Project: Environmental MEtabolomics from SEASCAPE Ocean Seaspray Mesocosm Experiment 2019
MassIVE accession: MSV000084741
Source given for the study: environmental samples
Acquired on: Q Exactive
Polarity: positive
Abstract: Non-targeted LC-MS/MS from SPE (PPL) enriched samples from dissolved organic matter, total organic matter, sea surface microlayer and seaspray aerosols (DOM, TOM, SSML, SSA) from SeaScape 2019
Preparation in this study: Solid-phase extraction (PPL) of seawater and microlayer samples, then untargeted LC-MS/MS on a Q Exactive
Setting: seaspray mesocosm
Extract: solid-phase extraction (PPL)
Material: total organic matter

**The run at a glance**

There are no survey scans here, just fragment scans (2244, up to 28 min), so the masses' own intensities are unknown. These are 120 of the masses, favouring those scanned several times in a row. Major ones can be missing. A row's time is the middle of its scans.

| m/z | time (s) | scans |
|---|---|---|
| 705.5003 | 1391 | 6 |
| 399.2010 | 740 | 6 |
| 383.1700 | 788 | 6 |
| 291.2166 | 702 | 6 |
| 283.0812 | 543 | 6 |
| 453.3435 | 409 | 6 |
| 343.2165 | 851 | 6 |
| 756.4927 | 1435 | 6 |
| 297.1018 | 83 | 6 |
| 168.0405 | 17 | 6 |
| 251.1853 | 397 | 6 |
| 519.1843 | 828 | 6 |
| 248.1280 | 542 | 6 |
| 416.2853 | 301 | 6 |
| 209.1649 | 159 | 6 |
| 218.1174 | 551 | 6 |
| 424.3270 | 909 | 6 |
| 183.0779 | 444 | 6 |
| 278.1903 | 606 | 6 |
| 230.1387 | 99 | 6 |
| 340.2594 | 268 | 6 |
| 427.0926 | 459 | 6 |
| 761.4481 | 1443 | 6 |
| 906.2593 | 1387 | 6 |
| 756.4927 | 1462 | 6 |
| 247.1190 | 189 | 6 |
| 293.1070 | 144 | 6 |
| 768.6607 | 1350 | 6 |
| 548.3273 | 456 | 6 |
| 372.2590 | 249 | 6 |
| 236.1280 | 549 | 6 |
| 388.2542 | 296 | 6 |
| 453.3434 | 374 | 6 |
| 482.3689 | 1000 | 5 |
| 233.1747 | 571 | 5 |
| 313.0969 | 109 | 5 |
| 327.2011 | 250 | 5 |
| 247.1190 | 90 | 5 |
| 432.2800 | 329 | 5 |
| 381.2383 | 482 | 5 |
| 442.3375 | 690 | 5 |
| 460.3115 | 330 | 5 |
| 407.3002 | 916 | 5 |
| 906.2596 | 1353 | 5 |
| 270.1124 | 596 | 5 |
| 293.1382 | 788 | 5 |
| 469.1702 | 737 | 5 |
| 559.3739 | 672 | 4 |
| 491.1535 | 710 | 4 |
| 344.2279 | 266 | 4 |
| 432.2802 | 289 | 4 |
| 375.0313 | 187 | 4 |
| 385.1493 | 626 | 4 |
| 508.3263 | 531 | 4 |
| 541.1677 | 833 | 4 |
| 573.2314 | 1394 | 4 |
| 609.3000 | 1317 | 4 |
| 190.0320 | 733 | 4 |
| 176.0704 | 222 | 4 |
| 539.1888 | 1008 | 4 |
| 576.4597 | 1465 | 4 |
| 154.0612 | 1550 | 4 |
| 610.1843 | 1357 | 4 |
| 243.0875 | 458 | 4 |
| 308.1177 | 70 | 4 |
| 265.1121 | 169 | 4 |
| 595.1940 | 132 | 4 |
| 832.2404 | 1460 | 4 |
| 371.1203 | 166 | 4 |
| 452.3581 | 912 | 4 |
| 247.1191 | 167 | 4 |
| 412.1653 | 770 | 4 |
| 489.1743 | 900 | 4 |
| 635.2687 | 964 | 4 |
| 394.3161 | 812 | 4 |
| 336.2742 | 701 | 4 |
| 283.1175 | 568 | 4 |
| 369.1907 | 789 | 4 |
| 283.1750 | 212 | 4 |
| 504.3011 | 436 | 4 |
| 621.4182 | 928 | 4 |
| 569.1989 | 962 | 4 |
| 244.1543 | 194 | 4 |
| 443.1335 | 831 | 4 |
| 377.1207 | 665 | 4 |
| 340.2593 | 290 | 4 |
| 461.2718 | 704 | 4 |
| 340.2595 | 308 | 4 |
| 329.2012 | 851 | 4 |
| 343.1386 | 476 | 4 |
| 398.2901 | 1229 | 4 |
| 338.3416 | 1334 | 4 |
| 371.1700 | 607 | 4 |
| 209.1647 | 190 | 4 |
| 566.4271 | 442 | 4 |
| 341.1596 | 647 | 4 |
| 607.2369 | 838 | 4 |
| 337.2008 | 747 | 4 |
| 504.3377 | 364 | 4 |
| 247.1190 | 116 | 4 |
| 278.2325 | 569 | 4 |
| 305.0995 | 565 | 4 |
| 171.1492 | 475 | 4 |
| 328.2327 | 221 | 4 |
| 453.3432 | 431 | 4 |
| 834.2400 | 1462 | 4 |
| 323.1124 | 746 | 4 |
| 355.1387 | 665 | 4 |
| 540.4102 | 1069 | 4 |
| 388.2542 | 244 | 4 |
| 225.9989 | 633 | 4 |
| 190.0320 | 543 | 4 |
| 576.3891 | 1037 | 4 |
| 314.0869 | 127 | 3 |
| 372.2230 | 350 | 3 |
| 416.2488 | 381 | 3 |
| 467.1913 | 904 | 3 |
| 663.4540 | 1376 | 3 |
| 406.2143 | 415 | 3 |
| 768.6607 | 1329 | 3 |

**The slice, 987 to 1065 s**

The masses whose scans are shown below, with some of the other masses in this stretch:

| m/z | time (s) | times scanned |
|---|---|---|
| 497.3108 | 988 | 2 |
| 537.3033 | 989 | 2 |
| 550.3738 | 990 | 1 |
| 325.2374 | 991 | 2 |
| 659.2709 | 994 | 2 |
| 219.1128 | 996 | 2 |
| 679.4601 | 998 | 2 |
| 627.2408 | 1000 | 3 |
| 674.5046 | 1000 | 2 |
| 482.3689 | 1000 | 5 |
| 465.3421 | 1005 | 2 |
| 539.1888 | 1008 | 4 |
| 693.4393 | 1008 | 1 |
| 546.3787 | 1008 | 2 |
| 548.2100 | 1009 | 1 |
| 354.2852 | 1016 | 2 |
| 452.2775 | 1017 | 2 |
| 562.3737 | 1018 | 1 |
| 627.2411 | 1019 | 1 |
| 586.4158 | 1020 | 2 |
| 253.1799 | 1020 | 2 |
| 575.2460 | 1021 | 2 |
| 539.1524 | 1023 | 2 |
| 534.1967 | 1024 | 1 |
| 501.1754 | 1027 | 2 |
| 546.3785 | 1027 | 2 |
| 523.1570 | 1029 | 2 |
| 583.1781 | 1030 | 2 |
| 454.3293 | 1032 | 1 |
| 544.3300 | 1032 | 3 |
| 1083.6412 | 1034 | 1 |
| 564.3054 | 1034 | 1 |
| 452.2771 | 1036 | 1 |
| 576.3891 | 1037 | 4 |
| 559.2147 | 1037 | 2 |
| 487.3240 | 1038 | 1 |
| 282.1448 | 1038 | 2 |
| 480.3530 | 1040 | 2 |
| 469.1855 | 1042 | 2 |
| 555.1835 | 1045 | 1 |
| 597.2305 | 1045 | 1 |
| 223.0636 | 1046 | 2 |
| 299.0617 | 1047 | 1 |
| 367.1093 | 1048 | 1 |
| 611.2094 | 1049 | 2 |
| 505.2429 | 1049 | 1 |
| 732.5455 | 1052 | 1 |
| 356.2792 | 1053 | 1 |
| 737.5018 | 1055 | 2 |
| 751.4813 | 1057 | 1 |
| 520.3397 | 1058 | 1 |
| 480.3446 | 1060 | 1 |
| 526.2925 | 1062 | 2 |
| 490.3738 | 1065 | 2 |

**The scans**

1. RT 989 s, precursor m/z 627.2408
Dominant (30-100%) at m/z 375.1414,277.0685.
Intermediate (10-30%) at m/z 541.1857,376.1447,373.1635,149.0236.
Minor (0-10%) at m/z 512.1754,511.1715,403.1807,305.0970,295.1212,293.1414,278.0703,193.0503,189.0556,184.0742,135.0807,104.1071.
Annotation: Likely formula C31H40O12 ([M+Na]+, ion C31H40NaO12+).
Peaks:
- 149.0236: C8H5O3+
- 277.0685: C12H14NaO6+
- 305.0970: C23H13O+
- 373.1635: C21H25O6+
- 375.1414: C18H24NaO7+

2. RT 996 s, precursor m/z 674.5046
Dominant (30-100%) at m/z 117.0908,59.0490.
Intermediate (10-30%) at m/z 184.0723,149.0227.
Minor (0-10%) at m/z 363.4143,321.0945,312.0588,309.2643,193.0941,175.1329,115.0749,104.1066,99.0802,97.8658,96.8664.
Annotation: [M+NH4]+ of C33H68O12, probably PPG (11), CC(O)COC(C)COC(C)COC(C)COC(C)COC(C)COC(C)COC(C)COC(C)COC(C)COC(C)CO. Likely class: Organooxygen compounds.
Candidates for C33H68O12 [M+NH4]+, with the chance of each:
- 0.90 PPG (11), CC(O)COC(C)COC(C)COC(C)COC(C)COC(C)COC(C)COC(C)COC(C)COC(C)COC(C)CO
- 0.10 something else
Peaks:
- 59.0490: C3H7O+
- 99.0802: C6H11O+
- 115.0749: C6H11O2+
- 117.0908: C6H13O2+
- 149.0227: C8H5O3+
- 175.1329: C9H19O3+

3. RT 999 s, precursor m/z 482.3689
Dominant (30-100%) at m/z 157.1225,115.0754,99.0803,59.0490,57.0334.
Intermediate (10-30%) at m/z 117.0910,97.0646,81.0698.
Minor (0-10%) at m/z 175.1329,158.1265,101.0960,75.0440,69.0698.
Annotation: Likely formula C24H48O8 ([M+NH4]+, ion C24H52NO8+). Likely class: Organooxygen compounds.
Candidates for C24H48O8 [M+NH4]+, with the chance of each:
- 0.22 C=CCOCC(C)OCC(C)OCC(C)OCC(C)OCC(C)OCC(C)OCC(C)O (in silico)
- 0.78 something else
Peaks:
- 57.0334: C3H5O+
- 59.0490: C3H7O+
- 75.0440: C3H7O2+
- 81.0698: C6H9+
- 97.0646: C6H9O+
- 99.0803: C6H11O+
- 101.0960: C6H13O+
- 115.0754: C6H11O2+
- 117.0910: C6H13O2+
- 157.1225: C9H17O2+

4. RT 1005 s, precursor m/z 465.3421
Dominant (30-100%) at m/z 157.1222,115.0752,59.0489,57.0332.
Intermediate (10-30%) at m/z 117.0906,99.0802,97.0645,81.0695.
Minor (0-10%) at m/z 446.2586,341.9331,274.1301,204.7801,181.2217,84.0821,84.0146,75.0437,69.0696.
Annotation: Comes out with scan 3, and the two masses fit one molecule, C24H48O8, as [M+NH4]+ there and [M+H]+ here. The ion is then C24H49O8+.
Candidates, with the chance of each:
- 0.16 C=CCOCC(C)OCC(C)OCC(C)OCC(C)OCC(C)OCC(C)OCC(C)O as [M+H]+ (in silico)
- 0.10 PPG (8), CC(O)COC(C)COC(C)COC(C)COC(C)COC(C)COC(C)COC(C)CO as [M+H-H2O]+
- 0.74 something else
Peaks:
- 57.0332: C3H5O+
- 59.0489: C3H7O+
- 75.0437: C3H7O2+
- 81.0695: C6H9+
- 97.0645: C6H9O+
- 99.0802: C6H11O+
- 115.0752: C6H11O2+
- 117.0906: C6H13O2+
- 157.1222: C9H17O2+

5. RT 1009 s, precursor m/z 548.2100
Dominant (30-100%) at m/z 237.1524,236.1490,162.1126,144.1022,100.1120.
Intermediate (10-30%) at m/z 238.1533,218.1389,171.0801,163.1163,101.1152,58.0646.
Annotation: By mass alone: 162.1126 C7H16NO3+, 144.1022 C7H14NO2+, 100.1120 C6H14N+, 58.0646 C3H8N+. No formula scored well. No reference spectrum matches.

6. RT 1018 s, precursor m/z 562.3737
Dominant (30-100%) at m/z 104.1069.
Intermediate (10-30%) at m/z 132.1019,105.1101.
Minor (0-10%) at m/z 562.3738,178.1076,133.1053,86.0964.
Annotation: [M+H]+ of C32H51NO7; probably LDGCC 22:6, CCC=CCC=CCC=CCC=CCC=CCC=CCCC(=O)OCC(O)COC(OCC[N+](C)(C)C)C(=O)[O-] or a near isomer.
Peaks:
- 104.1069: C5H14NO+
- 132.1019: C6H14NO2+
- 178.1076: C7H16NO4+
- 562.3738: C32H52NO7+ precursor

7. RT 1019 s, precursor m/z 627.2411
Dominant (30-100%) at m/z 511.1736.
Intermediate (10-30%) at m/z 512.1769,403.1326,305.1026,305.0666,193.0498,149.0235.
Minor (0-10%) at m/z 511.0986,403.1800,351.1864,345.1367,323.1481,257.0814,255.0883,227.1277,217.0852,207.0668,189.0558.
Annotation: Likely formula C31H40O12 ([M+Na]+, ion C31H40NaO12+). Likely class: Benzene and substituted derivatives.
Peaks:
- 149.0235: C8H5O3+
- 193.0498: C10H9O4+
- 217.0852: C13H13O3+
- 257.0814: C15H13O4+
- 305.1026: C16H17O6+
- 323.1481: C17H23O6+
- 403.1800: C15H31O12+

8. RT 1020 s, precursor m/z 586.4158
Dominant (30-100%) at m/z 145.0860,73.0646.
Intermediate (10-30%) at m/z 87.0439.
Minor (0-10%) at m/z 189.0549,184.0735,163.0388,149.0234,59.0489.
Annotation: Likely formula C28H56O11 ([M+NH4]+, ion C28H60NO11+).
Peaks:
- 59.0489: C3H7O+
- 73.0646: C4H9O+
- 87.0439: C4H7O2+
- 145.0860: C7H13O3+
- 149.0234: C8H5O3+
- 163.0388: C9H7O3+
- 189.0549: C11H9O3+

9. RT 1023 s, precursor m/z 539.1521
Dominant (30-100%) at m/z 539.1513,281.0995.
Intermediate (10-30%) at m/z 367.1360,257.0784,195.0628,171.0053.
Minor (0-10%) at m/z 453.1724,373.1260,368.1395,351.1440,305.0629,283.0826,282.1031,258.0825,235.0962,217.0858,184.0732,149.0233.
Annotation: Likely formula C26H28O11 ([M+Na]+, ion C26H28NaO11+).
Candidates for C26H28O11 [M+Na]+, with the chance of each:
- 0.10 O=C1OCCOCCOCCOC(=O)c2ccccc2C(=O)OCCOCCOC(=O)c2ccccc21 (in silico)
- 0.90 something else
Peaks:
- 149.0233: C8H5O3+
- 195.0628: C8H12NaO4+
- 217.0858: C13H13O3+
- 235.0962: C13H15O4+
- 257.0784: C13H14NaO4+
- 281.0995: C12H18NaO6+
- 305.0629: C13H14NaO7+
- 351.1440: C18H23O7+
- 373.1260: C18H22NaO7+
- 539.1513: C26H28NaO11+ precursor

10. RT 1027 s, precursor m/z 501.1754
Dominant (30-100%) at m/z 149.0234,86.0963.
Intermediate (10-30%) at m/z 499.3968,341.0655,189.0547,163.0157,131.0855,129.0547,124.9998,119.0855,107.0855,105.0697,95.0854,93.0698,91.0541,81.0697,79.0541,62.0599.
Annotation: By mass alone: 131.0855 C10H11+, 129.0547 C6H9O3+, 119.0855 C9H11+, 107.0855 C8H11+, 105.0697 C8H9+, 95.0854 C7H11+, 93.0698 C7H9+, 91.0541 C7H7+, 86.0963 C5H12N+, 81.0697 C6H9+, 79.0541 C6H7+, 62.0599 C2H8NO+. Possible markers: 91.0541 (benzyl or tropylium). No formula scored well. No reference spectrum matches.

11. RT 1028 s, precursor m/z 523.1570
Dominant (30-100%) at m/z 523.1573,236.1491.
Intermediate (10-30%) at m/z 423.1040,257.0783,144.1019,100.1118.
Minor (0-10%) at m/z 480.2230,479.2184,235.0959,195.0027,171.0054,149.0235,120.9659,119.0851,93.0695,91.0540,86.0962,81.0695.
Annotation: By mass alone: 144.1019 C7H14NO2+, 119.0851 C9H11+, 100.1118 C6H14N+, 93.0695 C7H9+, 91.0540 C7H7+, 86.0962 C5H12N+, 81.0695 C6H9+. No formula scored well. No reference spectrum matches.

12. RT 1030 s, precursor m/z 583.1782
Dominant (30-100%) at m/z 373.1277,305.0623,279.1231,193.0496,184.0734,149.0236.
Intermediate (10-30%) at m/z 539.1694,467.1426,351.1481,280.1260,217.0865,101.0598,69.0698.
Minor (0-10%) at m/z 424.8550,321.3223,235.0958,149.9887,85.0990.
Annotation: By mass alone: 101.0598 C5H9O2+, 69.0698 C5H9+. No formula scored well. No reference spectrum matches.

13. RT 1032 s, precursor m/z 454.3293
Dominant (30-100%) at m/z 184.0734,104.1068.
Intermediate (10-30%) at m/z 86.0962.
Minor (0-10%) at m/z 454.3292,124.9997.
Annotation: Likely the lipid LPC O-14:0 (C22H48NO6P, [M+H]+).
Peaks:
- 86.0962: C5H12N+
- 104.1068: C5H14NO+
- 124.9997: C2H6O4P+
- 184.0734: C5H15NO4P+
- 454.3292: C22H49NO6P+ precursor

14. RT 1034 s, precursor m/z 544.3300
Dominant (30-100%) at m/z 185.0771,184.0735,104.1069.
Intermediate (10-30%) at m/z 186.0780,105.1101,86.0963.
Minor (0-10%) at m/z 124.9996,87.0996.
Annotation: A weak lead: LPC 20:5, C28H48NO7P, [M+H]+. What was isolated is the M+2 isotope of that ion.

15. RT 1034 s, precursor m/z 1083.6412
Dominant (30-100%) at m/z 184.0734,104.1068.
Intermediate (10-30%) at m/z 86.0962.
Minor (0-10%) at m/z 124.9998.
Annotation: Best ion formula, uncertain: C56H97N2O14P2+.
Peaks:
- 86.0962: C5H12N+
- 104.1068: C5H14NO+
- 124.9998: C2H6O4P+
- 184.0734: C5H15NO4P+

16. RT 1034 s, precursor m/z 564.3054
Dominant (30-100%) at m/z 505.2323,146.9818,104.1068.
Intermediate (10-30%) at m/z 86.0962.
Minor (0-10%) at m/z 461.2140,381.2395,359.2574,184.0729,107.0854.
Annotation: A weak lead: LPC 20:5, C28H48NO7P, [M+Na]+.
Peaks:
- 86.0962: C5H12N+
- 104.1068: C5H14NO+
- 146.9818: C2H5NaO4P+
- 359.2574: C23H35O3+
- 505.2323: C25H39NaO7P+ (C3H9N lost)

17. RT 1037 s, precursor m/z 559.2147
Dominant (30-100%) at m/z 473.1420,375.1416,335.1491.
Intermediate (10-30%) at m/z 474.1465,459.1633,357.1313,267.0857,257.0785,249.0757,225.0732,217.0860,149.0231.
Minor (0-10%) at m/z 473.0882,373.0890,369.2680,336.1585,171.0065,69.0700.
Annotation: Likely formula C27H36O11 ([M+Na]+, ion C27H36NaO11+).
Peaks:
- 69.0700: C5H9+
- 149.0231: C8H5O3+
- 217.0860: C13H13O3+
- 225.0732: C9H14NaO5+
- 249.0757: C13H13O5+
- 257.0785: C13H14NaO4+
- 267.0857: C13H15O6+
- 335.1491: C18H23O6+
- 357.1313: C18H22NaO6+
- 373.0890: C17H18NaO8+
- 375.1416: C18H24NaO7+
- 473.1420: C22H26NaO10+ (C5H10O lost)

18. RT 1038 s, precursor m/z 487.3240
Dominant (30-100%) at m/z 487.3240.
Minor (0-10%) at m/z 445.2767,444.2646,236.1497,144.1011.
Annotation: Best ion formula, uncertain: C24H48NaO8+.
Candidates for C24H48O8 [M+Na]+, with the chance of each:
- 0.10 CCCCCCCCCCCC(=O)OCCOCCOCCOCCOCCOCCO
- 0.90 something else
Peaks:
- 445.2767: C21H42NaO8+ (C3H6 lost)
- 487.3240: C24H48NaO8+ precursor

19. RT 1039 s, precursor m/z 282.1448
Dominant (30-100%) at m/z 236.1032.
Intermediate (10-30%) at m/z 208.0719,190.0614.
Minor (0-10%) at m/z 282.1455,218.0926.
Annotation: [M+H]+ of C13H19N3O4; best candidate, uncertain: CCOC(=O)C(=CNc1cc(C)nn1C)C(=O)OCC.
Candidates for C13H19N3O4 [M+H]+, with the chance of each:
- 0.52 CCOC(=O)C(=CNc1cc(C)nn1C)C(=O)OCC
- 0.06 CCOC(=O)C(=CNc1ccnn1CC)C(=O)OCC
- 0.05 CCOC(=O)Nc1cc(NC(=O)OCC)c(C)nc1C
- 0.37 something else
Peaks:
- 190.0614: C11H10O3+•
- 208.0719: C9H10N3O3+ (C4H10O lost)
- 218.0926: C11H12N3O2+
- 236.1032: C11H14N3O3+ (C2H6O lost)
- 282.1455: C13H20N3O4+ precursor

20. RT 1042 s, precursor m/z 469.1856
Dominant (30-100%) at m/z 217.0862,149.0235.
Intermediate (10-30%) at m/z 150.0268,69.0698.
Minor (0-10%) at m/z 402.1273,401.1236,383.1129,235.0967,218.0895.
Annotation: Best ion formula, uncertain: C26H29O8+.
Peaks:
- 69.0698: C5H9+
- 149.0235: C8H5O3+
- 217.0862: C13H13O3+
- 235.0967: C13H15O4+
- 383.1129: C21H19O7+ (C5H10O lost)
- 401.1236: C21H21O8+ (C5H8 lost)

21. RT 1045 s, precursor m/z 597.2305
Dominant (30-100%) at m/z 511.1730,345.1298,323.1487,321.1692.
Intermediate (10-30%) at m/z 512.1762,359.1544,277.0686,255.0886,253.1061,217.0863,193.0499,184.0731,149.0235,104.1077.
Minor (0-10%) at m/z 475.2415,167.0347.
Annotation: Likely formula C30H38O11 ([M+Na]+, ion C30H38NaO11+). Another ion of the same compound would help confirm this.
Peaks:
- 149.0235: C8H5O3+
- 167.0347: C8H7O4+
- 193.0499: C10H9O4+
- 217.0863: C13H13O3+
- 253.1061: C13H17O5+
- 277.0686: C12H14NaO6+
- 321.1692: C18H25O5+
- 323.1487: C17H23O6+
- 345.1298: C17H22NaO6+
- 359.1544: C13H27O11+

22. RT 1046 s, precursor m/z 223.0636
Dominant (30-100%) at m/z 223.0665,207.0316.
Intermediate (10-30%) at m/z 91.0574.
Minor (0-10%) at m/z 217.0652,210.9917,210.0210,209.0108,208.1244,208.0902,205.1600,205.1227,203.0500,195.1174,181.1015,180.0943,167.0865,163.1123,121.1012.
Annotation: No formula scored well. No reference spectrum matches.

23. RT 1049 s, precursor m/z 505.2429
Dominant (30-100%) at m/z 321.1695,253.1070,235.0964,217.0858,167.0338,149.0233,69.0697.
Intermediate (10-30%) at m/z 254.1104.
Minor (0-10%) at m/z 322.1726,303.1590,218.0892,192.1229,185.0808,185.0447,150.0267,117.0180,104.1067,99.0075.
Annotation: Best ion formula, uncertain: C27H37O9+.
Peaks:
- 69.0697: C5H9+
- 99.0075: C4H3O3+
- 117.0180: C4H5O4+
- 149.0233: C8H5O3+
- 167.0338: C8H7O4+
- 185.0447: C8H9O5+
- 185.0808: C9H13O4+
- 217.0858: C13H13O3+
- 235.0964: C13H15O4+
- 253.1070: C13H17O5+
- 303.1590: C18H23O4+
- 321.1695: C18H25O5+

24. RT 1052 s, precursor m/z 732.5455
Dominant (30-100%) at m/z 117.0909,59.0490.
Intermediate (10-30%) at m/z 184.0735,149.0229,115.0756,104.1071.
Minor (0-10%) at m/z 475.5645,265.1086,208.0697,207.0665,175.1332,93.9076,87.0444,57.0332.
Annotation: Best structure, with high confidence: PPG (12), CC(O)COC(C)COC(C)COC(C)COC(C)COC(C)COC(C)COC(C)COC(C)COC(C)COC(C)COC(C)CO (C36H74O13, [M+NH4]+). Likely class: Organooxygen compounds.
Candidates for C36H74O13 [M+NH4]+, with the chance of each:
- 0.91 PPG (12), CC(O)COC(C)COC(C)COC(C)COC(C)COC(C)COC(C)COC(C)COC(C)COC(C)COC(C)COC(C)CO
- 0.09 something else
Peaks:
- 57.0332: C3H5O+
- 59.0490: C3H7O+
- 87.0444: C4H7O2+
- 115.0756: C6H11O2+
- 117.0909: C6H13O2+
- 149.0229: C8H5O3+
- 175.1332: C9H19O3+

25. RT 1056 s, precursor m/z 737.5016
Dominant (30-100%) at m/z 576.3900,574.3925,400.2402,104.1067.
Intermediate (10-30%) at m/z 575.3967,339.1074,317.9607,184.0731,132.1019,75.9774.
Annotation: Elutes with scan 24, and the two masses fit one molecule, C36H74O13, as [M+NH4]+ there and [M+Na]+ here. That would make the ion C36H74NaO13+.

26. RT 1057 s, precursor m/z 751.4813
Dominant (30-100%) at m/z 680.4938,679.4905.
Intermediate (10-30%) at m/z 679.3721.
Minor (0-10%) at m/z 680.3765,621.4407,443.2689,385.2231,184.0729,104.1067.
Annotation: Best ion formula, uncertain: C36H72NaO14+. Another ion of the same compound would help confirm this.

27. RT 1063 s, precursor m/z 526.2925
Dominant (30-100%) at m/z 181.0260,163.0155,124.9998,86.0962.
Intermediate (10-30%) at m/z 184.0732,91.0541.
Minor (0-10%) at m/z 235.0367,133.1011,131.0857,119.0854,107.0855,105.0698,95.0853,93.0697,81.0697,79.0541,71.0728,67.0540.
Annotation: Best ion formula, uncertain: C27H45NO7P+. Likely class: Glycerophospholipids.
Peaks:
- 67.0540: C5H7+
- 79.0541: C6H7+
- 81.0697: C6H9+
- 86.0962: C5H12N+
- 91.0541: C7H7+
- 93.0697: C7H9+
- 95.0853: C7H11+
- 105.0698: C8H9+
- 107.0855: C8H11+
- 119.0854: C9H11+
- 124.9998: C2H6O4P+
- 131.0857: C10H11+
- 133.1011: C10H13+
- 163.0155: C5H8O4P+
- 181.0260: C5H10O5P+
- 184.0732: C5H15NO4P+
- 235.0367: C8H12O6P+

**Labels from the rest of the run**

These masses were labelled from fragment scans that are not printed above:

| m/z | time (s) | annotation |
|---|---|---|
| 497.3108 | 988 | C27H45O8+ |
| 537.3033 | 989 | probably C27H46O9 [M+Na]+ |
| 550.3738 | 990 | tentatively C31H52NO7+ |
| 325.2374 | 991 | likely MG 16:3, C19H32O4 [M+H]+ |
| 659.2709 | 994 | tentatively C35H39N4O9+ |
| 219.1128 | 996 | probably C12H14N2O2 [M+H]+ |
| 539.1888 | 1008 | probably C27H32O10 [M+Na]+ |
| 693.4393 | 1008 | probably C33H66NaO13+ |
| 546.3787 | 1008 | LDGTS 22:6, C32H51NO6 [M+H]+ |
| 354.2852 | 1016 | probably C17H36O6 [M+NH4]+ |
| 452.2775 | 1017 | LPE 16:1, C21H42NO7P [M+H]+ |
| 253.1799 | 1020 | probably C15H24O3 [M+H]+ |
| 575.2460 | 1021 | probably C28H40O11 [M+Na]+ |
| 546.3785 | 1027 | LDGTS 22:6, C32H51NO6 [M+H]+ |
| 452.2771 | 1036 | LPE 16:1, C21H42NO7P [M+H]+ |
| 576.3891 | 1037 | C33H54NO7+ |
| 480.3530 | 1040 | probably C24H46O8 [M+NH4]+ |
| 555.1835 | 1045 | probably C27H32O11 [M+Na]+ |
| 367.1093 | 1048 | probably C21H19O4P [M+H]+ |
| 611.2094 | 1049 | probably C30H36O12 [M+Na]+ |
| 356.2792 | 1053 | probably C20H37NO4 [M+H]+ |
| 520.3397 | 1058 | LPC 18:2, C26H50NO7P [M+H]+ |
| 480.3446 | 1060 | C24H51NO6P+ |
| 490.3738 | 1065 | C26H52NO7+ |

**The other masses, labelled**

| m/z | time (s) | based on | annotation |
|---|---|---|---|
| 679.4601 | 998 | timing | probably [M+Na]+ of the molecule that gives 674.5046 (likely PPG (11)), usually a lab contaminant |
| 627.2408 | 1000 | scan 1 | probably C31H40O12 [M+Na]+ |
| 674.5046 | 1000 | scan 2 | likely PPG (11), C33H68O12 [M+NH4]+, usually a lab contaminant |
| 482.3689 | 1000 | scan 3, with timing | probably [M+NH4]+ of the molecule that gives 465.3421 (C24H48O8) |
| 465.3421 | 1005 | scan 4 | probably C24H48O8 [M+H]+ |
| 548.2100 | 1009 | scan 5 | no label |
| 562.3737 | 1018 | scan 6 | likely LDGCC 22:6 or an isomer, C32H51NO7 [M+H]+ |
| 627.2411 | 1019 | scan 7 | probably C31H40O12 [M+Na]+ |
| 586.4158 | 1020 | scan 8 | probably C28H56O11 [M+NH4]+ |
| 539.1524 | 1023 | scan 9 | probably C26H28O11 [M+Na]+ |
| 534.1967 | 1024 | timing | probably [M+NH4]+ of the molecule that gives 539.1524 (C26H28O11) |
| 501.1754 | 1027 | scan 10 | no label |
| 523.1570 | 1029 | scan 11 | no label |
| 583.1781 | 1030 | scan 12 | no label |
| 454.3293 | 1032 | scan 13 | likely LPC O-14:0, C22H48NO6P [M+H]+ |
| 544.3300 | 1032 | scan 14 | perhaps an isotope peak of C28H49NO7P+ |
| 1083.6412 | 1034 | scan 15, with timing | probably [2M+H]+ of the molecule that gives 564.3054 (tentatively LPC 20:5) |
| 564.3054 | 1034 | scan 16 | tentatively LPC 20:5, C28H48NO7P [M+Na]+ |
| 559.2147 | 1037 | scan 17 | probably C27H36O11 [M+Na]+ |
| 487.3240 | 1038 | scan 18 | tentatively C24H48NaO8+ |
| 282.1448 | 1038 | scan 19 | tentatively CCOC(=O)C(=CNc1cc(C)nn1C)C(=O)OCC, C13H19N3O4 [M+H]+ |
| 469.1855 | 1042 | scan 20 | tentatively C26H29O8+ |
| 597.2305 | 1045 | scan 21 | probably C30H38O11 [M+Na]+ |
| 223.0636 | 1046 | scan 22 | no label |
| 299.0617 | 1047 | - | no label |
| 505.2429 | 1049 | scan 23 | tentatively C27H37O9+ |
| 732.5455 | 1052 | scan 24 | PPG (12), C36H74O13 [M+NH4]+, usually a lab contaminant |
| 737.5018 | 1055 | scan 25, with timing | probably [M+Na]+ of the molecule that gives 732.5455 (PPG (12)), usually a lab contaminant |
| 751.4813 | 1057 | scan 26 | tentatively C36H72NaO14+ |
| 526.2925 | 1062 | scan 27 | tentatively C27H45NO7P+ |

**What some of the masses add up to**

- At 1000 s, 2 masses probably come from one molecule, likely PPG (11) (C33H68O12), usually a lab contaminant: 674.5046 [M+NH4]+ and 679.4601 [M+Na]+.
- At 1005 s, 2 masses probably come from one molecule, C24H48O8: 465.3421 [M+H]+ and 482.3689 [M+NH4]+.
- At 1023 s, 2 masses probably come from one molecule, C26H28O11: 539.1524 [M+Na]+ and 534.1967 [M+NH4]+.
- At 1034 s, 2 masses probably come from one molecule, tentatively LPC 20:5 (C28H48NO7P): 564.3054 [M+Na]+ and 1083.6412 [2M+H]+.
- At 1052 s, 2 masses probably come from one molecule, PPG (12) (C36H74O13), usually a lab contaminant: 732.5455 [M+NH4]+ and 737.5018 [M+Na]+.